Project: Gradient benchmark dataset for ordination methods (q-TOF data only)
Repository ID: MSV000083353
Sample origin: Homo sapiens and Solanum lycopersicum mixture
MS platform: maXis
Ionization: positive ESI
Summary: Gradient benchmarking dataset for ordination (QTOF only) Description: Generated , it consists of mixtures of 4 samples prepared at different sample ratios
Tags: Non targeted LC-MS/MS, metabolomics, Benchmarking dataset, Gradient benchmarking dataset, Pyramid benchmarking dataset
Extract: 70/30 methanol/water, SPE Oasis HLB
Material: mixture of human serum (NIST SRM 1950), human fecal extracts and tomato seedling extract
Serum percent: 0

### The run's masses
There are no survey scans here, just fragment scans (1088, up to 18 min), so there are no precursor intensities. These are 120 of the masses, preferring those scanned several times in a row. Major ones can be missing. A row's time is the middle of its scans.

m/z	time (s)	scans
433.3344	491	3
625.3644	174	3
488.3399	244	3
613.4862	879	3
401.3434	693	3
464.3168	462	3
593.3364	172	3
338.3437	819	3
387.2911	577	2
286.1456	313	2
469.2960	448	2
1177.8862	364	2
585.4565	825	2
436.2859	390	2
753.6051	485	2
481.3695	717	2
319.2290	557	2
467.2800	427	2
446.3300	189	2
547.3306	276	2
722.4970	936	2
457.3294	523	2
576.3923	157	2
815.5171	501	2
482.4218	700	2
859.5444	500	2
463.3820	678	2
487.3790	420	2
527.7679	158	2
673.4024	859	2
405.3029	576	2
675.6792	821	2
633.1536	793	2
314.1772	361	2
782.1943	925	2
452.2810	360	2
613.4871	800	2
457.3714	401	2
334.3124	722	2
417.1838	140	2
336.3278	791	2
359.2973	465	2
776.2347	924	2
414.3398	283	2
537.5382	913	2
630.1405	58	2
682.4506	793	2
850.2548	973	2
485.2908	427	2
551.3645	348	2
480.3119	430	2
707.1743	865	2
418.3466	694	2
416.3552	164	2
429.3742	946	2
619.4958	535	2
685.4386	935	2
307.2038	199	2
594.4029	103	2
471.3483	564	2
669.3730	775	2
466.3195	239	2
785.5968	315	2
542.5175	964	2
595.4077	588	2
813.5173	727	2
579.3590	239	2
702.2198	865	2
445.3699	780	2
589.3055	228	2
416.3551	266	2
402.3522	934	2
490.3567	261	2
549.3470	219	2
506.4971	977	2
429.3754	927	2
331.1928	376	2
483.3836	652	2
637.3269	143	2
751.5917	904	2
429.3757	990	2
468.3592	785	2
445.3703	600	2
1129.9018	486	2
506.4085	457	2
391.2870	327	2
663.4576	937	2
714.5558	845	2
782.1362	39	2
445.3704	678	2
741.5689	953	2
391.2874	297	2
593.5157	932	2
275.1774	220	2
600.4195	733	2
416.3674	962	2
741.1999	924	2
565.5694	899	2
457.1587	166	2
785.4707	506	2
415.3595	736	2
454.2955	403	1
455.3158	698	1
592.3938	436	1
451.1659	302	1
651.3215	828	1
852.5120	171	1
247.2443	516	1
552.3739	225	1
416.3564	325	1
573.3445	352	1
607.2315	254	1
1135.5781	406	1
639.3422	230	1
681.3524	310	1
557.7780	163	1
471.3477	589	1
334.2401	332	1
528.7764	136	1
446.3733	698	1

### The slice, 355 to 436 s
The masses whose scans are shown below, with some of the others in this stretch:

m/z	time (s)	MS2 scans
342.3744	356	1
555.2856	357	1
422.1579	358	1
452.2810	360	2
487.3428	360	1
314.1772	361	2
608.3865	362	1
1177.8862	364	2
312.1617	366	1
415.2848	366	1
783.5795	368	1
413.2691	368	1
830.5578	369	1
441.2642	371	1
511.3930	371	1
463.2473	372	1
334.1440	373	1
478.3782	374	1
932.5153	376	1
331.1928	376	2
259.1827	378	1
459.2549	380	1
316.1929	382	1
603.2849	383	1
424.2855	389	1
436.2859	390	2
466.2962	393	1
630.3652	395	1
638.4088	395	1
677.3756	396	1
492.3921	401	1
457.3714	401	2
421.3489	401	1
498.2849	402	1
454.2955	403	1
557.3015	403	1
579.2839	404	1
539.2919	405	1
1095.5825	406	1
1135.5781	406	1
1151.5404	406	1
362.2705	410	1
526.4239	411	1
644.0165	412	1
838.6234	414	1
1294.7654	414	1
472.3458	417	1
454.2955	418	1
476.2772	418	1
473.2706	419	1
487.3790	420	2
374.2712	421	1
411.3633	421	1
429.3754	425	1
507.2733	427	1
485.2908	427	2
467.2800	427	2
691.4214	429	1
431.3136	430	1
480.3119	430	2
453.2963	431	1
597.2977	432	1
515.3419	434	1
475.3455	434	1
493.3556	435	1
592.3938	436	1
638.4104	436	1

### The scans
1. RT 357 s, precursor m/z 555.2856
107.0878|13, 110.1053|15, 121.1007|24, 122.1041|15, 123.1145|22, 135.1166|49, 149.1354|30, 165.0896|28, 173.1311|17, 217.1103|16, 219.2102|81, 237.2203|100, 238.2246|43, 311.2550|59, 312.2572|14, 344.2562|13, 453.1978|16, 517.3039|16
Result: Ion formula probably C25H47O11S+. A better scan would help confirm this.

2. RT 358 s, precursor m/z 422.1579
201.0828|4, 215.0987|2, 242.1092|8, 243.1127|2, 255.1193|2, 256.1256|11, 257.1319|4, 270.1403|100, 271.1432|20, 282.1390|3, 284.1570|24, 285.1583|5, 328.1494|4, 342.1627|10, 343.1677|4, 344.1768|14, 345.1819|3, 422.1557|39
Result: [M+H]+ of C20H24FN3O4S; a weak lead is CC(C)c1nc(N(C)S(C)(=O)=O)nc(-c2ccc(F)cc2)c1C=CC1OCCO1 or something close to it.
Annotated peaks:
  201.0828 C12H10FN2+
  242.1092 C14H13FN3+
  270.1403 C16H17FN3+
  284.1570 C17H19FN3+
  344.1768 C19H23FN3O2+ loss of CH2O2S
  422.1557 C20H25FN3O4S+ (precursor)

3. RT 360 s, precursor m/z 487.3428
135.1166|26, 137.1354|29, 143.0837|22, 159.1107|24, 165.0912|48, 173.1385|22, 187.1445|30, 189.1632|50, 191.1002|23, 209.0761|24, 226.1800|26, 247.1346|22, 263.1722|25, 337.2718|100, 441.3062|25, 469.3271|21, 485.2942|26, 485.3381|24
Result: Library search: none. No confident formula. Small ions: 135.1166 C10H15+.

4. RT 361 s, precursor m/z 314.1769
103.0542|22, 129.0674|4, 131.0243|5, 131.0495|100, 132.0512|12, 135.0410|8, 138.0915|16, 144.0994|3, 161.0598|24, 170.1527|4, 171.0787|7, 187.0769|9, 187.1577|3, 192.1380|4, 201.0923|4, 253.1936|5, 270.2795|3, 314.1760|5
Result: Ion formula probably C19H24NO3+. A better scan would help confirm this.
Annotated peaks:
  103.0542 C8H7+
  131.0495 C9H7O+
  138.0915 C8H12NO+
  161.0598 C10H9O2+
  314.1760 C19H24NO3+ (precursor)

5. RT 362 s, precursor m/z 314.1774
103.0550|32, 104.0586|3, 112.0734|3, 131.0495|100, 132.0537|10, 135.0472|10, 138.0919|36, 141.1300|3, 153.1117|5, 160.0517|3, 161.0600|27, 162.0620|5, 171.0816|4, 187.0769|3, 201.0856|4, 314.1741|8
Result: Ion formula C19H24NO3+; adduct and structure open. Class: Benzodioxoles.
Annotated peaks:
  103.0550 C8H7+
  131.0495 C9H7O+
  138.0919 C8H12NO+
  161.0600 C10H9O2+
  314.1741 C19H24NO3+ (precursor)

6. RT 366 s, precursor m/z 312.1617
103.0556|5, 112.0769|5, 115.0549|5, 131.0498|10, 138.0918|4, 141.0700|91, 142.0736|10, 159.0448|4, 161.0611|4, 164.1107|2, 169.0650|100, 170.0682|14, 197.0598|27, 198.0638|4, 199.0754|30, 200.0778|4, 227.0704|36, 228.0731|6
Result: Ion formula C19H22NO3+; adduct and structure open. Class: Benzodioxoles.
Annotated peaks:
  115.0549 C9H7+
  131.0498 C9H7O+
  138.0918 C8H12NO+
  141.0700 C11H9+
  169.0650 C12H9O+
  197.0598 C13H9O2+
  199.0754 C13H11O2+
  227.0704 C14H11O3+ loss of C5H11N

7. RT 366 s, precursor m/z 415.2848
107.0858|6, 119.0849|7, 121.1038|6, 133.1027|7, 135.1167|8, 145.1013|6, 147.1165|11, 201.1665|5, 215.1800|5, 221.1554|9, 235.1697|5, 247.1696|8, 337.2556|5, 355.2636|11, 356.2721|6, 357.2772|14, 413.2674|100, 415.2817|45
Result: Ion formula C24H40NaO4+; adduct and structure open. A better scan would help confirm this.

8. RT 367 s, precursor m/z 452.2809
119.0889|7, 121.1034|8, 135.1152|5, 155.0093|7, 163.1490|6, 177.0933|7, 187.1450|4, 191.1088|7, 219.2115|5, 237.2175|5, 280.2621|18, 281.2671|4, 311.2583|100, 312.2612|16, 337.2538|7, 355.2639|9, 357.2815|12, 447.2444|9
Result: LPE 16:1, C21H42NO7P, [M+H]+; lysophosphatidylethanolamine by its class-specific fragments.
Annotated peaks:
  163.1490 C12H19+
  219.2115 C16H27+
  311.2583 C19H35O3+

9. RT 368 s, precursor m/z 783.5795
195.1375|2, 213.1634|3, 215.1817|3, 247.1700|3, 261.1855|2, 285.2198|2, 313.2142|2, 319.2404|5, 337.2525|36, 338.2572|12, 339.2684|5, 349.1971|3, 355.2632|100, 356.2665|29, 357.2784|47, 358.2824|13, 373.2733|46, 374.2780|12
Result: [M+H]+ of C48H78O8; a weak lead is CC(CCC(=O)O)C1CCC2C3C(O)CC4CC(OC(=O)CCC(C)C5CCC6C7C(O)CC8CC(O)CCC8(C)C7CC(O)C56C)CCC4(C)C3CCC12C or something close to it.
Annotated peaks:
  337.2525 C24H33O+
  339.2684 C24H35O+
  355.2632 C24H35O2+
  357.2784 C24H37O2+
  373.2733 C24H37O3+
Ranked candidates for C48H78O8 [M+H]+:
  CC(CCC(=O)O)C1CCC2C3C(O)CC4CC(OC(=O)CCC(C)C5CCC6C7C(O)CC8CC(O)CCC8(C)C7CC(O)C56C)CCC4(C)C3CCC12C: 0.33
  CC(CCC(=O)OC1CCC2(C)C(C1)CC(O)C1C2CC(O)C2(C)C(C(C)CCC(=O)O)CCC12)C1CCC2C3CCC4CC(O)CCC4(C)C3CC(O)C12C: 0.10
  CC(CCC(=O)OC1CCC2(C)C(C1)CC(O)C1C2CC(O)C2(C)C(C(C)CCC(=O)O)CCC12)C1CCC2C3C(O)CC4CC(O)CCC4(C)C3CCC12C: 0.07
  something else: 0.50

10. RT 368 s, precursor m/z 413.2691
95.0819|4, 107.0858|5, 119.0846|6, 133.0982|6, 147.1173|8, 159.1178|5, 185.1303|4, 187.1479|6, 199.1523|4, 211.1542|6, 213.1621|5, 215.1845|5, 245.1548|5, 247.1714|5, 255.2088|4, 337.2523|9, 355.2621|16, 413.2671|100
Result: Likely formula C24H38O4 ([M+Na]+, ion C24H38NaO4+). Class: Steroids and steroid derivatives.
Annotated peaks:
  107.0858 C8H11+
  147.1173 C11H15+
  159.1178 C12H15+
  187.1479 C14H19+
  245.1548 C16H21O2+
  337.2523 C24H33O+
  413.2671 C24H38NaO4+ (precursor)
Ranked candidates for C24H38O4 [M+Na]+:
  3a,7k-chenodeoxy-cholic-acid, CC(CCC(=O)O)C1CCC2C3C(=O)CC4CC(O)CCC4(C)C3CCC12C: 0.26
  12-Ketolithocholic acid, CC(CCC(=O)O)C1CCC2C3CCC4CC(O)CCC4(C)C3CC(=O)C12C: 0.12
  Apocholic acid, CC(CCC(=O)O)C1CCC2=C3CCC4CC(O)CCC4(C)C3CC(O)C21C: 0.07
  12alpha-hydroxy-3-oxo-5beta-cholan-24-oate, CC(CCC(=O)O)C1CCC2C3CCC4CC(=O)CCC4(C)C3CC(O)C12C: 0.06
  something else: 0.49

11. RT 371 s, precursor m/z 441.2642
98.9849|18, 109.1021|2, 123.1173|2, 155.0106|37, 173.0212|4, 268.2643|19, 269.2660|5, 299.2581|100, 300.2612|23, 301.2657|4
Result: Ion formula probably C20H42O8P+. A better scan would help confirm this.
Annotated peaks:
  98.9849 H4O4P+
  155.0106 C3H8O5P+
  299.2581 C18H35O3+
Ranked candidates for C20H41O8P [M+H]+:
  CCCCCCCCCCCCCC(=O)OCC(O)COP(=O)(O)OCC(C)O: 0.14
  CCCCCCCCCCCCCCCC(=O)OC(COCO)COP(=O)(O)O: 0.08
  [(2R)-2-hydroperoxy-3-phosphonooxypropyl] heptadecanoate, CCCCCCCCCCCCCCCCC(=O)OCC(COP(=O)(O)O)OO: 0.08
  something else: 0.70

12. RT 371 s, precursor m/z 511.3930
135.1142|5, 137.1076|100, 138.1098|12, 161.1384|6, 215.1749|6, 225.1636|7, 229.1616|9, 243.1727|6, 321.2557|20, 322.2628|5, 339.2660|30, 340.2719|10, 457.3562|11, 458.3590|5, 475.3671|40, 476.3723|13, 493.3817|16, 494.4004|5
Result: [M+H]+ of C32H50N2O3; a weak lead is CC(CCC(=O)NCCNc1ccccc1)C1CCC2C3CCC4CC(O)CCC4(C)C3CC(O)C12C or something close to it. Class: Steroids and steroid derivatives.
Annotated peaks:
  137.1076 C8H13N2+
  215.1749 C11H23N2O2+
  225.1636 C17H21+
  339.2660 C19H35N2O3+
  457.3562 C32H45N2+ loss of 3 H2O
  475.3671 C32H47N2O+ loss of 2 H2O
  493.3817 C32H49N2O2+ loss of H2O

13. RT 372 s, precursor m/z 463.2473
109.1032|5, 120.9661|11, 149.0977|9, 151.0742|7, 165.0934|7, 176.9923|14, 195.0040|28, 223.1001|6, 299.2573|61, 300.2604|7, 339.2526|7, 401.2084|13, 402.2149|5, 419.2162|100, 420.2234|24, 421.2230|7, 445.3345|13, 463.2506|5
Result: Ion formula probably C20H41NaO8P+. Another ion of the same compound would help confirm this.
Annotated peaks:
  176.9923 C3H7NaO5P+
  195.0040 C3H9NaO6P+
  299.2573 C18H35O3+
  419.2162 C18H37NaO7P+ loss of C2H4O

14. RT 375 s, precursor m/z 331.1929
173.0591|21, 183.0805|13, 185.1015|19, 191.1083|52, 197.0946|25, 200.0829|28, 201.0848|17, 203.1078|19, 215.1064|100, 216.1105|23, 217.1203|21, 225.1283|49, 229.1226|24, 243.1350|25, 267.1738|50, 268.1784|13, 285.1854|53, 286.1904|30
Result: [M+H]+ of C20H26O4; best candidate, uncertain: Carnosol, CC(C)c1cc2c(c(O)c1O)C13CCCC(C)(C)C1CC2OC3=O. Class: Prenol lipids.
Annotated peaks:
  173.0591 C11H9O2+
  183.0805 C13H11O+
  200.0829 C13H12O2+•
  203.1078 C13H15O2+
  215.1064 C14H15O2+
  225.1283 C16H17O+
  229.1226 C15H17O2+
  267.1738 C19H23O+ loss of CH2O2 + H2O
  285.1854 C19H25O2+ loss of CH2O2
Ranked candidates for C20H26O4 [M+H]+:
  Carnosol, CC(C)c1cc2c(c(O)c1O)C13CCCC(C)(C)C1CC2OC3=O: 0.61
  CC(C)c1cc2c(c(O)c1O)C1C3CCC(C)(C)C1CC2OC3=O: 0.05
  CC(C)c1cc(O)c2c(c1O)C1CC3C(C)(C)CCCC23C(=O)O1: 0.04
  CC(C)C1=CC(=O)C2=C(CCC3C(C)(C)CCCC23C(=O)O)C1=O: 0.03
  something else: 0.27

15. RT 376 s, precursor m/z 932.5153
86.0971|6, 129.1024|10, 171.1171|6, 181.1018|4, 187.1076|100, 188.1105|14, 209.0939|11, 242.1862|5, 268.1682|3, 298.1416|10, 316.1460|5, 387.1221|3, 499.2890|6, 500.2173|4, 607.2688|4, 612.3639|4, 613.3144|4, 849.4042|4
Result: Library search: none. No confident formula. Small ions: 171.1171 C13H15+, 129.1024 C6H13N2O+, 86.0971 C5H12N+.

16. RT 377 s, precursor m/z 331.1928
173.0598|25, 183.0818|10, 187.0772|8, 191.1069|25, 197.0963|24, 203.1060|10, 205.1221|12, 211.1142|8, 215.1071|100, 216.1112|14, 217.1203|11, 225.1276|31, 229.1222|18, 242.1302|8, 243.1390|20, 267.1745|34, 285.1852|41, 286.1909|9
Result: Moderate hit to carnosol, CC(C)c1cc2c(c(O)c1O)C13CCCC(C)(C)C1CC2OC3=O; C20H26O4 as [M+H]+. The formula is firmer than the structure. (Lipids and lipid-like molecules > Prenol lipids).
Annotated peaks:
  173.0598 C11H9O2+
  191.1069 C12H15O2+
  197.0963 C14H13O+
  203.1060 C13H15O2+
  205.1221 C13H17O2+
  215.1071 C14H15O2+
  225.1276 C16H17O+
  229.1222 C15H17O2+
  243.1390 C16H19O2+ loss of C4H8O2
  267.1745 C19H23O+ loss of CH2O2 + H2O
  285.1852 C19H25O2+ loss of CH2O2

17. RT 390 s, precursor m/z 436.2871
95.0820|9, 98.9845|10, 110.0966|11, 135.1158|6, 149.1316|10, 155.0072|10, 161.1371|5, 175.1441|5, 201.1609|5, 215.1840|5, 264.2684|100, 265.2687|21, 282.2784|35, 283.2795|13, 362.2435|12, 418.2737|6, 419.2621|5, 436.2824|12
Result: Ion formula C21H43NO6P+; adduct and structure open. A better scan would help confirm this.
Annotated peaks:
  98.9845 H4O4P+
  110.0966 C7H12N+
  264.2684 C18H34N+
  282.2784 C18H36NO+
  418.2737 C21H41NO5P+ loss of H2O
  436.2824 C21H43NO6P+ (precursor)

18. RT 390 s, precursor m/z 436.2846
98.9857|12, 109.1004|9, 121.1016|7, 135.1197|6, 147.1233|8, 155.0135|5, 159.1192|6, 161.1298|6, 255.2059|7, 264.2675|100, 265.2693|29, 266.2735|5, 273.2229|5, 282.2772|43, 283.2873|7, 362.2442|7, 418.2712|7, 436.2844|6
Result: Ion formula C21H43NO6P+; adduct and structure open. A better scan would help confirm this.
Annotated peaks:
  109.1004 C8H13+
  121.1016 C9H13+
  264.2675 C18H34N+
  273.2229 C19H29O+
  362.2442 C18H37NO4P+ loss of C3H6O2
  418.2712 C21H41NO5P+ loss of H2O
  436.2844 C21H43NO6P+ (precursor)

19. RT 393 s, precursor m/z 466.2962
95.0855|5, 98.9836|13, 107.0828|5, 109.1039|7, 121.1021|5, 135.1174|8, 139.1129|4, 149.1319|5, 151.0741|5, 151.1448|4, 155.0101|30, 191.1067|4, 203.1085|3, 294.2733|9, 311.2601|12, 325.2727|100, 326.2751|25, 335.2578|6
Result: LPE 17:1, C22H44NO7P, [M+H]+; lysophosphatidylethanolamine by its class-specific fragments. The chain is known only by its carbons and double bonds.
Annotated peaks:
  95.0855 C7H11+
  98.9836 H4O4P+
  121.1021 C9H13+
  135.1174 C10H15+
  149.1319 C11H17+
  155.0101 C3H8O5P+
  191.1067 C12H15O2+
  325.2727 C20H37O3+
  335.2578 C21H35O3+

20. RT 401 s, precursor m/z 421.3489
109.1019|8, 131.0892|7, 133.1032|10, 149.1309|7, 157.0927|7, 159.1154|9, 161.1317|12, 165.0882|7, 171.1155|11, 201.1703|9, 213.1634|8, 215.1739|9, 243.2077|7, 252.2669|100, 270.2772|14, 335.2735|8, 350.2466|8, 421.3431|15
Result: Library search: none. No confident formula. Small ions: 109.1019 C8H13+.

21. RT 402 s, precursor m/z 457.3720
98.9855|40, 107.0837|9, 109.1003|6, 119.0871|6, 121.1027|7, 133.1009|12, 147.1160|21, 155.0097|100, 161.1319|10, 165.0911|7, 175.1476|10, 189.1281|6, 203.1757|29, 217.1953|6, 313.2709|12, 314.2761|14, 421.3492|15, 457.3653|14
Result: Ion formula C30H49O3+; adduct and structure open. A better scan would help confirm this. Much of the strong signal is not assigned to this ion.

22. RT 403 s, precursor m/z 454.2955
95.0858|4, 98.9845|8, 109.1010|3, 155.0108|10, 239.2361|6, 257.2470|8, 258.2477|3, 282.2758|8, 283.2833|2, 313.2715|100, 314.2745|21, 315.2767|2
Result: [M+H]+ of LPE 16:0, C21H44NO7P (rule-based lipid annotation).
Annotated peaks:
  98.9845 H4O4P+
  155.0108 C3H8O5P+
  239.2361 C16H31O+
  257.2470 C16H33O2+

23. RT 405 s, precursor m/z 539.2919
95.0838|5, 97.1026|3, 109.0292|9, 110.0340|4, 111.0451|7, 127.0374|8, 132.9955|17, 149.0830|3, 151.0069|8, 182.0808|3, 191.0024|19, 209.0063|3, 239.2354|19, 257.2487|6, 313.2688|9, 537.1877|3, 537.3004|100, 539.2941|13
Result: Ion formula probably C25H47O10S+. Another ion of the same compound would help confirm this. Much of the strong signal is not assigned to this ion.

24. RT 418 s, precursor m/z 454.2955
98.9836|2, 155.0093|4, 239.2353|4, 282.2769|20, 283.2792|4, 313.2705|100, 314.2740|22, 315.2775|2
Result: Ion formula C21H45NO7P+; adduct and structure open. A better scan would help confirm this.

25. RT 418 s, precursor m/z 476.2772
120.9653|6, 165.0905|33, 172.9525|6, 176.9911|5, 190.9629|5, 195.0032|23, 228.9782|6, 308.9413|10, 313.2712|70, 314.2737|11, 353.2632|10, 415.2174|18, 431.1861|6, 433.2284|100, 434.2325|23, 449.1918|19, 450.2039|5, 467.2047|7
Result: Tentatively the lipid LPE 16:0 (C21H44NO7P, [M+Na]+).

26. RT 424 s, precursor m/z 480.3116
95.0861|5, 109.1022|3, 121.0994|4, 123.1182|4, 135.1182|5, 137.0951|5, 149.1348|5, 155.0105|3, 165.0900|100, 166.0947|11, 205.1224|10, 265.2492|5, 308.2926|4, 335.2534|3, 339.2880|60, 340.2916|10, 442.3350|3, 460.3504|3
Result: LPE 18:1, C23H46NO7P, [M+H]+; lysophosphatidylethanolamine by its class-specific fragments.
Annotated peaks:
  95.0861 C7H11+
  205.1224 C13H17O2+
  339.2880 C21H39O3+

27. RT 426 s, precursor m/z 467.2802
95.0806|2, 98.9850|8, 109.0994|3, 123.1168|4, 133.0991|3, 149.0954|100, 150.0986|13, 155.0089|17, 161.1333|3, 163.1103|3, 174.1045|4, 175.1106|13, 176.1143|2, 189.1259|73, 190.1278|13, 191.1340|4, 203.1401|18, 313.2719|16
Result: Ion formula probably C22H44O8P+. Another ion of the same compound would help confirm this.

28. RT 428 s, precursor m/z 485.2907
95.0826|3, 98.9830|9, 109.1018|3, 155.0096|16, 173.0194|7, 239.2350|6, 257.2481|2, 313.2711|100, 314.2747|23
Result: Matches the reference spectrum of LPG 16:0: C22H45O9P, ion [M+H]+. Belongs to lysophosphatidylglycerol.
Annotated peaks:
  109.1018 C8H13+
  155.0096 C3H8O5P+
  257.2481 C16H33O2+

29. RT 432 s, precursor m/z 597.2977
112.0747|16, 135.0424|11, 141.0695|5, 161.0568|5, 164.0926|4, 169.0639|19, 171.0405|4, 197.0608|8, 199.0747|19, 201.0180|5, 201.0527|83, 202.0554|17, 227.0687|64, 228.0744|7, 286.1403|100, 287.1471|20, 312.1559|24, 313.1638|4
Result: Ion formula probably C36H41N2O6+. A better scan would help confirm this.

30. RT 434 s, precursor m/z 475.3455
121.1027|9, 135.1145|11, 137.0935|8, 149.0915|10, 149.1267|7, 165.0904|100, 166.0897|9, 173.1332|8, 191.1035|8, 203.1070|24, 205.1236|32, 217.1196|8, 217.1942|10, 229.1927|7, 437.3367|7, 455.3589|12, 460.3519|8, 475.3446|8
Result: Ion formula C29H47O5+; adduct and structure open.
Annotated peaks:
  165.0904 C10H13O2+
  173.1332 C13H17+
  203.1070 C13H15O2+
  217.1942 C16H25+
  475.3446 C29H47O5+ (precursor)

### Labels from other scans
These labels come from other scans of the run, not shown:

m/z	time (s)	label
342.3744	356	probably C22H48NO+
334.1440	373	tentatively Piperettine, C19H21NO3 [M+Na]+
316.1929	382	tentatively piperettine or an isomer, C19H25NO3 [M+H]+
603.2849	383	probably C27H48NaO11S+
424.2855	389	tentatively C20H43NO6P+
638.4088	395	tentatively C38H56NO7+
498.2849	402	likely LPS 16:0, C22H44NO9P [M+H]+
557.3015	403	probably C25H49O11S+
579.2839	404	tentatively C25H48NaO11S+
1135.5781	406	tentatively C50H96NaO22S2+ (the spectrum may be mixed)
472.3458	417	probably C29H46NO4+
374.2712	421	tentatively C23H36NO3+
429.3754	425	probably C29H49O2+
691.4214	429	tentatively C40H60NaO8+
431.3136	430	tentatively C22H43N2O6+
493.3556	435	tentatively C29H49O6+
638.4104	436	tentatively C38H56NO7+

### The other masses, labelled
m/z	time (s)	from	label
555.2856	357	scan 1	tentatively C25H47O11S+
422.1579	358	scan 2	tentatively CC(C)c1nc(N(C)S(C)(=O)=O)nc(-c2ccc(F)cc2)c1C=CC1OCCO1 or an isomer, C20H24FN3O4S [M+H]+
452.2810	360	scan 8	LPE 16:1, C21H42NO7P [M+H]+
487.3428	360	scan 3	not assigned
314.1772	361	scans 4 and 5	tentatively C19H24NO3+
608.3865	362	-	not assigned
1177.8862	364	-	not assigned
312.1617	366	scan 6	C19H22NO3+
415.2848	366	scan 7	probably C24H40NaO4+
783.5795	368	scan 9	tentatively CC(CCC(=O)O)C1CCC2C3C(O)CC4CC(OC(=O)CCC(C)C5CCC6C7C(O)CC8CC(O)CCC8(C)C7CC(O)C56C)CCC4(C)C3CCC12C or an isomer, C48H78O8 [M+H]+
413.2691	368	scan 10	probably C24H38O4 [M+Na]+
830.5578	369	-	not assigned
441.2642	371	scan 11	tentatively C20H42O8P+
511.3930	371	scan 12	tentatively CC(CCC(=O)NCCNc1ccccc1)C1CCC2C3CCC4CC(O)CCC4(C)C3CC(O)C12C or an isomer, C32H50N2O3 [M+H]+
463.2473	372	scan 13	tentatively C20H41NaO8P+
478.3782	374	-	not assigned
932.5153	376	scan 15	not assigned
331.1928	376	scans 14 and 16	tentatively Carnosol, C20H26O4 [M+H]+
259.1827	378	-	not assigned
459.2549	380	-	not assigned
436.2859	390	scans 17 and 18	probably C21H43NO6P+
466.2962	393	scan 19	LPE 17:1, C22H44NO7P [M+H]+
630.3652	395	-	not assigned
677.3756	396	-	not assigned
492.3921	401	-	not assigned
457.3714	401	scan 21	probably C30H49O3+ (the spectrum may be mixed)
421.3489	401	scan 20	not assigned
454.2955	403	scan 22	LPE 16:0, C21H44NO7P [M+H]+
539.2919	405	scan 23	tentatively C25H47O10S+ (the spectrum may be mixed)
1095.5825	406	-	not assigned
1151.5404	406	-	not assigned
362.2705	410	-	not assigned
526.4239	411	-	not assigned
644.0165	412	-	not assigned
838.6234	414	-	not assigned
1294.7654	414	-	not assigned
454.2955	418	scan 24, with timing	probably [M+H]+ of the molecule that gives 476.2772 (tentatively LPE 16:0)
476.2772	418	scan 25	tentatively LPE 16:0, C21H44NO7P [M+Na]+
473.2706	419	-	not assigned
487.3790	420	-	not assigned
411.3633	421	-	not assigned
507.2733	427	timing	probably [M+Na]+ of the molecule that gives 485.2908 (putatively LPG 16:0)
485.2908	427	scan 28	putatively LPG 16:0, C22H45O9P [M+H]+
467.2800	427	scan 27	tentatively C22H44O8P+
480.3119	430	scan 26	LPE 18:1, C23H46NO7P [M+H]+
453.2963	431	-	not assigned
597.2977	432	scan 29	tentatively C36H41N2O6+
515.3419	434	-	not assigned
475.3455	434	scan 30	C29H47O5+
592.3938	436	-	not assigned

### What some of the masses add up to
- At 418 s, 2 masses probably come from one molecule, tentatively LPE 16:0 (C21H44NO7P): 476.2772 [M+Na]+ and 454.2955 [M+H]+.
- At 427 s, 2 masses probably come from one molecule, putatively LPG 16:0 (C22H45O9P): 485.2908 [M+H]+ and 507.2733 [M+Na]+.